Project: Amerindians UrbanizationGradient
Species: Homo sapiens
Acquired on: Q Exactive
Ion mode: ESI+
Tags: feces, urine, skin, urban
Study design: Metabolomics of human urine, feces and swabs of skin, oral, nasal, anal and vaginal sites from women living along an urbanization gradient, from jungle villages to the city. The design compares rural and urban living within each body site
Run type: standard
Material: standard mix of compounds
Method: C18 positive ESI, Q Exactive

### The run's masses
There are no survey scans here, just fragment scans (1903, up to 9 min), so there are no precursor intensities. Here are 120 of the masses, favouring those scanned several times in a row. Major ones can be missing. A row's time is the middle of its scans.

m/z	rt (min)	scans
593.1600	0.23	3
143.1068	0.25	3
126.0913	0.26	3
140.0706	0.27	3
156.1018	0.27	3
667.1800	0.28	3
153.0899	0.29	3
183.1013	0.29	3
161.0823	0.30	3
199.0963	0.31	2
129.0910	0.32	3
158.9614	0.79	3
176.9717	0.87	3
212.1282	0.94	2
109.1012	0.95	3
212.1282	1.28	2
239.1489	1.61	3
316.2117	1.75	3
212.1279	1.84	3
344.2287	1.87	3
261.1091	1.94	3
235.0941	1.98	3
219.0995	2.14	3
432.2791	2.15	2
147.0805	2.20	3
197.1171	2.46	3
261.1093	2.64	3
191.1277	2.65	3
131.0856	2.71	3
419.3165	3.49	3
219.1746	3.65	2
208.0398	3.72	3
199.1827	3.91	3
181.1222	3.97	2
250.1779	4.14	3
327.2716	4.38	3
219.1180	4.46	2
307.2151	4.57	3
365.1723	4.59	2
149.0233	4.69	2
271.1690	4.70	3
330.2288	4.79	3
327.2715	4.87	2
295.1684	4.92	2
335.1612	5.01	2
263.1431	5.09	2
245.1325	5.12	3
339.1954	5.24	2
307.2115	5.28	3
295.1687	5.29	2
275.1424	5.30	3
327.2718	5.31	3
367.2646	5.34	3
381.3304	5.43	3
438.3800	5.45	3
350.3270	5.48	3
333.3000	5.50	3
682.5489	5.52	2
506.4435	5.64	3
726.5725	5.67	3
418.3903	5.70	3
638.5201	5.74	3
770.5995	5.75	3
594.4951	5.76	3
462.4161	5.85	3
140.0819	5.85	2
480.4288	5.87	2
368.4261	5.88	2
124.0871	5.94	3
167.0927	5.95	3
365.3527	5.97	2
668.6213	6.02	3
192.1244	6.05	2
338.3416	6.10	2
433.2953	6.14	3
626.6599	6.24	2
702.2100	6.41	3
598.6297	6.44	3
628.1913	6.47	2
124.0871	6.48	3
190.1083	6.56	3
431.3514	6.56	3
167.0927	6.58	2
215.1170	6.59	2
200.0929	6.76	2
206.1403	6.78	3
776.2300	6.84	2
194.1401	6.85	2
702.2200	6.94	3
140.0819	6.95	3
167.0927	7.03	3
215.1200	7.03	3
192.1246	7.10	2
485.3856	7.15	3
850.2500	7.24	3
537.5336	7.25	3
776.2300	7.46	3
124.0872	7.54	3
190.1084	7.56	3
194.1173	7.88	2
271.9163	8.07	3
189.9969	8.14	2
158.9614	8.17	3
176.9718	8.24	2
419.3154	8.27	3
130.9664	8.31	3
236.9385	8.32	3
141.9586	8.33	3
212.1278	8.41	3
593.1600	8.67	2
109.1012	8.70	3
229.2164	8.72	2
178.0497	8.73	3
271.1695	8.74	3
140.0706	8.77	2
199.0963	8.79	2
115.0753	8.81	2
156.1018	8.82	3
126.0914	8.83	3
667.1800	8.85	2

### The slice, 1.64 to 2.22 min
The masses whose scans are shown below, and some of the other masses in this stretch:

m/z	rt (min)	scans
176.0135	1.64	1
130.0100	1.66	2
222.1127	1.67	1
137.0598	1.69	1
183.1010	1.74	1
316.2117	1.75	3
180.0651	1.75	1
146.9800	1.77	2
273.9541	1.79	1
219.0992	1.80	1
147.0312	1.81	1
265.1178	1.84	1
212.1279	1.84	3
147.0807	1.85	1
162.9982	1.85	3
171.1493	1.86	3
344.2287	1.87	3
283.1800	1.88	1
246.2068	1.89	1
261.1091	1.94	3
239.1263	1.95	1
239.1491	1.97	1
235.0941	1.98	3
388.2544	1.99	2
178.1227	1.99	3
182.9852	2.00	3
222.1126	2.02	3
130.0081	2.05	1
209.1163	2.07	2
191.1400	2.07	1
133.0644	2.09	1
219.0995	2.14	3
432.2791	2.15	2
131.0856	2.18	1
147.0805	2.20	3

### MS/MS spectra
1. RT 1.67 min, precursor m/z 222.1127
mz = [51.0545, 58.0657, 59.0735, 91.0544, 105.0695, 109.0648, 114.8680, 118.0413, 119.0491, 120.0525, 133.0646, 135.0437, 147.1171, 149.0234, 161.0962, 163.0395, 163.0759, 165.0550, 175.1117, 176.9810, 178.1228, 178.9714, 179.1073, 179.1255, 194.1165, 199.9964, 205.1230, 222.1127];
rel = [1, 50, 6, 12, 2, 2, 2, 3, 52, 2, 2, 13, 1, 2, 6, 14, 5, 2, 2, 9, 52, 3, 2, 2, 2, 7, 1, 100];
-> Ion formula C12H16NO3+; adduct and structure open.
Chance of each structure for C12H16NO3 [M]+:
C[N+](C)(C)CC(=O)c1ccc(C(=O)O)cc1 (in silico) 0.09
C[N+](C)(C)C(C(=O)O)C(=O)c1ccccc1 (in silico) 0.07
other 0.84
Annotated peaks:
m/z 222.1127 C12H16NO3+ precursor
m/z 179.1073 C11H15O2+ loss of HNCO
m/z 178.1228 C11H16NO+ loss of CO2
m/z 163.0759 C10H11O2+ loss of C2H5NO
m/z 163.0395 C9H7O3+ loss of C3H9N
m/z 161.0962 C11H13O+ loss of CH3NO2
m/z 149.0234 C8H5O3+ loss of C4H11N
m/z 135.0437 C8H7O2+ loss of C4H9NO
m/z 133.0646 C9H9O+ loss of C3H7NO2
m/z 119.0491 C8H7O+
m/z 91.0544 C7H7+
m/z 58.0657 C3H8N+

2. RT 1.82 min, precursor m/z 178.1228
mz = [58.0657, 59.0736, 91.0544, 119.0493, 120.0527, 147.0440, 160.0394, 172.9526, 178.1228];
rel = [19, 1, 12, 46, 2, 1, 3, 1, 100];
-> Ion formula C11H16NO+; adduct and structure open.
Chance of each structure for C11H16NO [M]+:
(3-formylphenyl)methyl-trimethylazanium, C[N+](C)(C)Cc1cccc(C=O)c1 0.15
(2-formylphenyl)methyl-trimethylazanium, C[N+](C)(C)Cc1ccccc1C=O 0.15
trimethyl(phenacyl)azanium, C[N+](C)(C)CC(=O)c1ccccc1 0.15
(4-formylphenyl)methyl-trimethylazanium, C[N+](C)(C)Cc1ccc(C=O)cc1 0.04
other 0.51
Annotated peaks:
m/z 178.1228 C11H16NO+ precursor
m/z 119.0493 C8H7O+ loss of C3H9N
m/z 91.0544 C7H7+ loss of C4H9NO
m/z 58.0657 C3H8N+

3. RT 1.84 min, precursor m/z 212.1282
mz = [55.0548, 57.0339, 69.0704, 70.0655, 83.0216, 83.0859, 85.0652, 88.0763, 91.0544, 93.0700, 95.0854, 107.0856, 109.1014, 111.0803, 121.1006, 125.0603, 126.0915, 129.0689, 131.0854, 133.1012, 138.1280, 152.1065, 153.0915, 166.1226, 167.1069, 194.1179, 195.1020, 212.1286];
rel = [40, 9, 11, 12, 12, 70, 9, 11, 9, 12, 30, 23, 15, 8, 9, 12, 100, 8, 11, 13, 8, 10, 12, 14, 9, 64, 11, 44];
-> Ion formula C11H18NO3+; adduct and structure open.
Annotated peaks:
m/z 212.1286 C11H18NO3+ precursor
m/z 195.1020 C11H15O3+ loss of NH3
m/z 194.1179 C11H16NO2+ loss of H2O
m/z 167.1069 C10H15O2+ loss of CH3NO
m/z 166.1226 C10H16NO+ loss of CH2O2
m/z 153.0915 C9H13O2+ loss of C2H5NO
m/z 152.1065 C9H14NO+ loss of C2H4O2
m/z 138.1280 C9H16N+ loss of C2H2O3
m/z 133.1012 C10H13+ loss of CH5NO3
m/z 131.0854 C10H11+
m/z 126.0915 C7H12NO+ loss of C4H6O2
m/z 125.0603 C7H9O2+ loss of C4H9NO
m/z 121.1006 C9H13+ loss of C2H5NO3
m/z 111.0803 C7H11O+
m/z 109.1014 C8H13+
m/z 107.0856 C8H11+
m/z 95.0854 C7H11+
m/z 93.0700 C7H9+
m/z 91.0544 C7H7+
m/z 88.0763 C4H10NO+
m/z 85.0652 C5H9O+
m/z 83.0859 C6H11+
m/z 70.0655 C4H8N+
m/z 69.0704 C5H9+
m/z 57.0339 C3H5O+
m/z 55.0548 C4H7+

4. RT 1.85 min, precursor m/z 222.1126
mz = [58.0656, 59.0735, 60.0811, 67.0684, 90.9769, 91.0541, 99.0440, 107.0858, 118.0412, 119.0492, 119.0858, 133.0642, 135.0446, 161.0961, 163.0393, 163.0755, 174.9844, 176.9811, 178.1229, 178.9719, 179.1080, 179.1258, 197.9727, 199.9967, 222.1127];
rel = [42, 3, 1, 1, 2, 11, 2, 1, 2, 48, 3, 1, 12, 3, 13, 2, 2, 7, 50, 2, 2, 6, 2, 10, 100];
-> Ion formula C12H16NO3+; adduct and structure open.
Chance of each structure for C12H16NO3 [M]+:
C[N+](C)(C)CC(=O)c1ccc(C(=O)O)cc1 (in silico) 0.09
C[N+](C)(C)C(C(=O)O)C(=O)c1ccccc1 (in silico) 0.07
other 0.84
Annotated peaks:
m/z 222.1127 C12H16NO3+ precursor
m/z 179.1080 C11H15O2+ loss of HNCO
m/z 178.1229 C11H16NO+ loss of CO2
m/z 163.0755 C10H11O2+ loss of C2H5NO
m/z 163.0393 C9H7O3+ loss of C3H9N
m/z 161.0961 C11H13O+ loss of CH3NO2
m/z 135.0446 C8H7O2+ loss of C4H9NO
m/z 119.0858 C9H11+
m/z 119.0492 C8H7O+
m/z 91.0541 C7H7+
m/z 58.0656 C3H8N+

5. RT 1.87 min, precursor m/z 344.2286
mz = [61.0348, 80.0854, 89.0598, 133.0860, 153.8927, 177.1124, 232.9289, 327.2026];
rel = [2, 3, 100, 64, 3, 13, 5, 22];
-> heptaethylene glycol, OCCOCCOCCOCCOCCOCCOCCO; C14H30O8, [M+NH4]+. No standard was run. Class: Organooxygen compounds.
Chance of each structure for C14H30O8 [M+NH4]+:
heptaethylene glycol, OCCOCCOCCOCCOCCOCCOCCO 0.95
other 0.05
Annotated peaks:
m/z 327.2026 C14H31O8+ loss of NH3
m/z 177.1124 C8H17O4+
m/z 133.0860 C6H13O3+
m/z 89.0598 C4H9O2+

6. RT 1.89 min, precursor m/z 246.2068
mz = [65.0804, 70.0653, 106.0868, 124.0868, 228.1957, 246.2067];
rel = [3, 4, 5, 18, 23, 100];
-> Ion formula C13H28NO3+; adduct and structure open.
Chance of each structure for C13H27NO3 [M+H]+:
CCCCCCCCC(O)CC(=O)NCCO (in silico) 0.10
N,N-bis(2-hydroxyethyl)nonanamide, CCCCCCCCC(=O)N(CCO)CCO 0.07
6-heptyl-2-(hydroxymethyl)piperidine-3,4-diol, CCCCCCCC1CC(O)C(O)C(CO)N1 0.06
2-(hydroxymethyl)-5-octylpyrrolidine-3,4-diol, CCCCCCCCC1NC(CO)C(O)C1O 0.04
other 0.73
Annotated peaks:
m/z 246.2067 C13H28NO3+ precursor
m/z 228.1957 C13H26NO2+ loss of H2O
m/z 106.0868 C4H12NO2+
m/z 70.0653 C4H8N+

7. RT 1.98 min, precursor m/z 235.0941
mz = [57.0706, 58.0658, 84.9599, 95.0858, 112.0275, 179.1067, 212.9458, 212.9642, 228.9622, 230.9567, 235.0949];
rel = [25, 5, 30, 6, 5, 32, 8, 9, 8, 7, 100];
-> Ion formula probably C11H16NaO4+. This ion alone may not settle the call.
Annotated peaks:
m/z 235.0949 C11H16NaO4+ precursor
m/z 95.0858 C7H11+
m/z 57.0706 C4H9+

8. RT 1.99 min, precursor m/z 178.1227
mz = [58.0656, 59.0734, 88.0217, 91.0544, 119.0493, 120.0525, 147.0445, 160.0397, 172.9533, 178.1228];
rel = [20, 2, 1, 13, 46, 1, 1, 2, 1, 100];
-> Ion formula C11H16NO+; adduct and structure open. Class: Benzene and substituted derivatives.
Chance of each structure for C11H16NO [M]+:
(3-formylphenyl)methyl-trimethylazanium, C[N+](C)(C)Cc1cccc(C=O)c1 0.15
(2-formylphenyl)methyl-trimethylazanium, C[N+](C)(C)Cc1ccccc1C=O 0.15
trimethyl(phenacyl)azanium, C[N+](C)(C)CC(=O)c1ccccc1 0.15
(4-formylphenyl)methyl-trimethylazanium, C[N+](C)(C)Cc1ccc(C=O)cc1 0.04
other 0.51
Annotated peaks:
m/z 178.1228 C11H16NO+ precursor
m/z 119.0493 C8H7O+ loss of C3H9N
m/z 91.0544 C7H7+ loss of C4H9NO
m/z 58.0656 C3H8N+

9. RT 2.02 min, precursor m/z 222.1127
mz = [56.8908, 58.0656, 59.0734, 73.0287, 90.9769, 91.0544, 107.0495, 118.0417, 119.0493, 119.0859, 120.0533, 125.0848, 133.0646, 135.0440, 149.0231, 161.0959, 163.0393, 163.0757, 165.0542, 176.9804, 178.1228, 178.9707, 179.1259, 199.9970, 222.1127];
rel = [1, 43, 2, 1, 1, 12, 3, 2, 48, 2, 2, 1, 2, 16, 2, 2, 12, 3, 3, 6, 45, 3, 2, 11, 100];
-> Ion formula C12H16NO3+; adduct and structure open.
Chance of each structure for C12H16NO3 [M]+:
C[N+](C)(C)CC(=O)c1ccc(C(=O)O)cc1 (in silico) 0.09
C[N+](C)(C)C(C(=O)O)C(=O)c1ccccc1 (in silico) 0.07
other 0.84
Annotated peaks:
m/z 222.1127 C12H16NO3+ precursor
m/z 178.1228 C11H16NO+ loss of CO2
m/z 165.0542 C9H9O3+ loss of C3H7N
m/z 163.0757 C10H11O2+ loss of C2H5NO
m/z 163.0393 C9H7O3+ loss of C3H9N
m/z 161.0959 C11H13O+ loss of CH3NO2
m/z 135.0440 C8H7O2+ loss of C4H9NO
m/z 119.0859 C9H11+
m/z 119.0493 C8H7O+
m/z 107.0495 C7H7O+
m/z 91.0544 C7H7+
m/z 58.0656 C3H8N+

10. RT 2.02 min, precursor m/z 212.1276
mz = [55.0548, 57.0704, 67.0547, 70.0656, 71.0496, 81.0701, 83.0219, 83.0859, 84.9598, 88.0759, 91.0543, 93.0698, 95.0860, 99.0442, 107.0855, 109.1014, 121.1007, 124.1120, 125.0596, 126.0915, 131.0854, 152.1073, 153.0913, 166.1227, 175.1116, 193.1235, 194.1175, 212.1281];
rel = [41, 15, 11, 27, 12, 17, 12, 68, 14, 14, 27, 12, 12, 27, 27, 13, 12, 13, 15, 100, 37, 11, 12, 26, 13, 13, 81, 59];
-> Ion formula C11H18NO3+; adduct and structure open.
Annotated peaks:
m/z 212.1281 C11H18NO3+ precursor
m/z 194.1175 C11H16NO2+ loss of H2O
m/z 166.1227 C10H16NO+ loss of CH2O2
m/z 153.0913 C9H13O2+ loss of C2H5NO
m/z 152.1073 C9H14NO+ loss of C2H4O2
m/z 131.0854 C10H11+
m/z 126.0915 C7H12NO+ loss of C4H6O2
m/z 125.0596 C7H9O2+ loss of C4H9NO
m/z 124.1120 C8H14N+ loss of C3H4O3
m/z 121.1007 C9H13+ loss of C2H5NO3
m/z 109.1014 C8H13+
m/z 107.0855 C8H11+
m/z 99.0442 C5H7O2+
m/z 95.0860 C7H11+
m/z 93.0698 C7H9+
m/z 91.0543 C7H7+
m/z 88.0759 C4H10NO+
m/z 83.0859 C6H11+
m/z 81.0701 C6H9+
m/z 71.0496 C4H7O+
m/z 70.0656 C4H8N+
m/z 67.0547 C5H7+
m/z 57.0704 C4H9+
m/z 55.0548 C4H7+

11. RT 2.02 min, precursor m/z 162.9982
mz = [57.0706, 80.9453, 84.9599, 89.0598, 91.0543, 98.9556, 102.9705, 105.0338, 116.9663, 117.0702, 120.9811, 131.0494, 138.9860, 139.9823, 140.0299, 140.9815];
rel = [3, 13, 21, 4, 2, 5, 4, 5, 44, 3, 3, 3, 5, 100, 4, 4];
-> Reads as inorganic or metal-containing ion.

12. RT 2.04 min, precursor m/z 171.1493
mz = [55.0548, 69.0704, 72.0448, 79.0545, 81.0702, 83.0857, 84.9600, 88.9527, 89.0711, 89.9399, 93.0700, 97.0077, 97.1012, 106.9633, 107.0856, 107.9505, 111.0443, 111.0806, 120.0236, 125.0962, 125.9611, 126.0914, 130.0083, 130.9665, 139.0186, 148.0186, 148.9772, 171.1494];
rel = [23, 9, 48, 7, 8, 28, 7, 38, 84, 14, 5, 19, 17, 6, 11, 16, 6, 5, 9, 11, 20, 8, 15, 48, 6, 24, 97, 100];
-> Ion formula probably C9H19N2O+.

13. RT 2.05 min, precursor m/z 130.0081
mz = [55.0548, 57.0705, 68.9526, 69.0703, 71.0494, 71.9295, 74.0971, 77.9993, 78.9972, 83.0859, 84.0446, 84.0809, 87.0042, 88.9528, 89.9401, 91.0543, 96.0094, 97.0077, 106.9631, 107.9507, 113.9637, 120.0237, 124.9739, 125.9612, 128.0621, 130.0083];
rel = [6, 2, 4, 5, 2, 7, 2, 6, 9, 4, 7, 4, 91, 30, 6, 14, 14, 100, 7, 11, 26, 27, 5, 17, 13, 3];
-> Unassigned.

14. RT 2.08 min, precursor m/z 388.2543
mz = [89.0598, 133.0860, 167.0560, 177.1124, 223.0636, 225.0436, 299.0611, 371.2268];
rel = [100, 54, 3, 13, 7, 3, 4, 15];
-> Likely Octaethylene glycol, OCCOCCOCCOCCOCCOCCOCCOCCO (C16H34O9, [M+NH4]+). Class: Organooxygen compounds.
Chance of each structure for C16H34O9 [M+NH4]+:
Octaethylene glycol, OCCOCCOCCOCCOCCOCCOCCOCCO 0.74
other 0.26
Annotated peaks:
m/z 371.2268 C16H35O9+ loss of NH3
m/z 177.1124 C8H17O4+
m/z 133.0860 C6H13O3+
m/z 89.0598 C4H9O2+

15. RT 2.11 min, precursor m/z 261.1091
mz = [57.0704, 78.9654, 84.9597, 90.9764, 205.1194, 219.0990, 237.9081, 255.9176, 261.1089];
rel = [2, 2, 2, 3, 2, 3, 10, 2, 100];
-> Reads as inorganic or metal-containing ion.

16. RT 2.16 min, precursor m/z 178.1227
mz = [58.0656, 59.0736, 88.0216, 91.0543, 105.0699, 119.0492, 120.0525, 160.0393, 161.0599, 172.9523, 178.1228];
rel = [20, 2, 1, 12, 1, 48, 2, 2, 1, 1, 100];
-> Ion formula C11H16NO+; adduct and structure open. Class: Benzene and substituted derivatives. Possibly formed in the source.
Annotated peaks:
m/z 178.1228 C11H16NO+ precursor
m/z 119.0492 C8H7O+ loss of C3H9N
m/z 91.0543 C7H7+ loss of C4H9NO
m/z 58.0656 C3H8N+

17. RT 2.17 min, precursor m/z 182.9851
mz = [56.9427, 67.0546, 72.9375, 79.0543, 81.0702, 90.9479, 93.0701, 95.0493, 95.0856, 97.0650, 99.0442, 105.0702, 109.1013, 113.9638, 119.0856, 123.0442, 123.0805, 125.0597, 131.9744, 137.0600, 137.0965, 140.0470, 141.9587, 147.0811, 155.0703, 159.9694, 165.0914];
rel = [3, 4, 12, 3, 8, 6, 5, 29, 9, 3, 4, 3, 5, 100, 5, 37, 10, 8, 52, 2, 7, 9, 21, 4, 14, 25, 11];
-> Likely iron adduct ion: FeC5H7N2O2+. A better scan would help confirm this.

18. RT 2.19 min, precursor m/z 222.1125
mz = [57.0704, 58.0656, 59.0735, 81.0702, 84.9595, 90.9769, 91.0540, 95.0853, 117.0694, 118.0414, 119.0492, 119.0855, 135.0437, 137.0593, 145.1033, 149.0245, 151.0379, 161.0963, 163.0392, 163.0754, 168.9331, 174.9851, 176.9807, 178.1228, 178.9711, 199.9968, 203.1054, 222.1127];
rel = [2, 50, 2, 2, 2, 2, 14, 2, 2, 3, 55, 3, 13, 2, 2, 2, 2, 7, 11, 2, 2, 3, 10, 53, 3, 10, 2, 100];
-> Ion formula C12H16NO3+; adduct and structure open.
Chance of each structure for C12H16NO3 [M]+:
C[N+](C)(C)CC(=O)c1ccc(C(=O)O)cc1 (in silico) 0.10
C[N+](C)(C)C(C(=O)O)C(=O)c1ccccc1 (in silico) 0.10
other 0.80
Annotated peaks:
m/z 222.1127 C12H16NO3+ precursor
m/z 178.1228 C11H16NO+ loss of CO2
m/z 163.0754 C10H11O2+ loss of C2H5NO
m/z 163.0392 C9H7O3+ loss of C3H9N
m/z 161.0963 C11H13O+ loss of CH3NO2
m/z 135.0437 C8H7O2+ loss of C4H9NO
m/z 119.0855 C9H11+
m/z 119.0492 C8H7O+
m/z 91.0540 C7H7+
m/z 58.0656 C3H8N+

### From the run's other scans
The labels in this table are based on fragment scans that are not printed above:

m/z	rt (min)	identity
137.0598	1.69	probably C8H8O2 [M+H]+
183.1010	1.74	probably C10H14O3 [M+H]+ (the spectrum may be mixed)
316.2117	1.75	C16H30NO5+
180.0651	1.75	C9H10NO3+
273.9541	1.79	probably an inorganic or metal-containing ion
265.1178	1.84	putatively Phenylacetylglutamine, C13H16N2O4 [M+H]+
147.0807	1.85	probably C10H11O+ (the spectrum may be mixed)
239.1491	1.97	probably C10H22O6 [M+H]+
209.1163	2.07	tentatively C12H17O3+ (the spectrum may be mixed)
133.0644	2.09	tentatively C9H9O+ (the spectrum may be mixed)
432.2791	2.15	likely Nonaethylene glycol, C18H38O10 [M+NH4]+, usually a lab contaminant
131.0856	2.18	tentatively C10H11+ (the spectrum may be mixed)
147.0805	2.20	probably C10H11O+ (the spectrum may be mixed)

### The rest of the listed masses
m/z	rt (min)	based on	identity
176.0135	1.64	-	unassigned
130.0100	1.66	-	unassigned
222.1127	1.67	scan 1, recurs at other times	C12H16NO3+ (perhaps background, or a peak's tail)
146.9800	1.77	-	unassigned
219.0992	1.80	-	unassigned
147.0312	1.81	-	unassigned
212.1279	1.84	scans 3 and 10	C11H18NO3+
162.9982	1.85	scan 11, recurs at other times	probably an inorganic or metal-containing ion (perhaps background, or a peak's tail)
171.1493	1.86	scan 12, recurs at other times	tentatively C9H19N2O+ (perhaps background, or a peak's tail)
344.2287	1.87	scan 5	heptaethylene glycol, C14H30O8 [M+NH4]+, usually a lab contaminant
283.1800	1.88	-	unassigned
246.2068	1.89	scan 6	C13H28NO3+
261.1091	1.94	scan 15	probably an inorganic or metal-containing ion
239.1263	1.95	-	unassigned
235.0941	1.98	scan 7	tentatively C11H16NaO4+
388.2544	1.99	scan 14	likely Octaethylene glycol, C16H34O9 [M+NH4]+, usually a lab contaminant
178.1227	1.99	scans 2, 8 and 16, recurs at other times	C11H16NO+ (perhaps background, or a peak's tail)
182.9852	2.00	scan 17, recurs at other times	probably an iron adduct ion (perhaps background, or a peak's tail)
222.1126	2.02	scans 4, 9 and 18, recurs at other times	C12H16NO3+ (perhaps background, or a peak's tail)
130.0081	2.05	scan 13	unassigned
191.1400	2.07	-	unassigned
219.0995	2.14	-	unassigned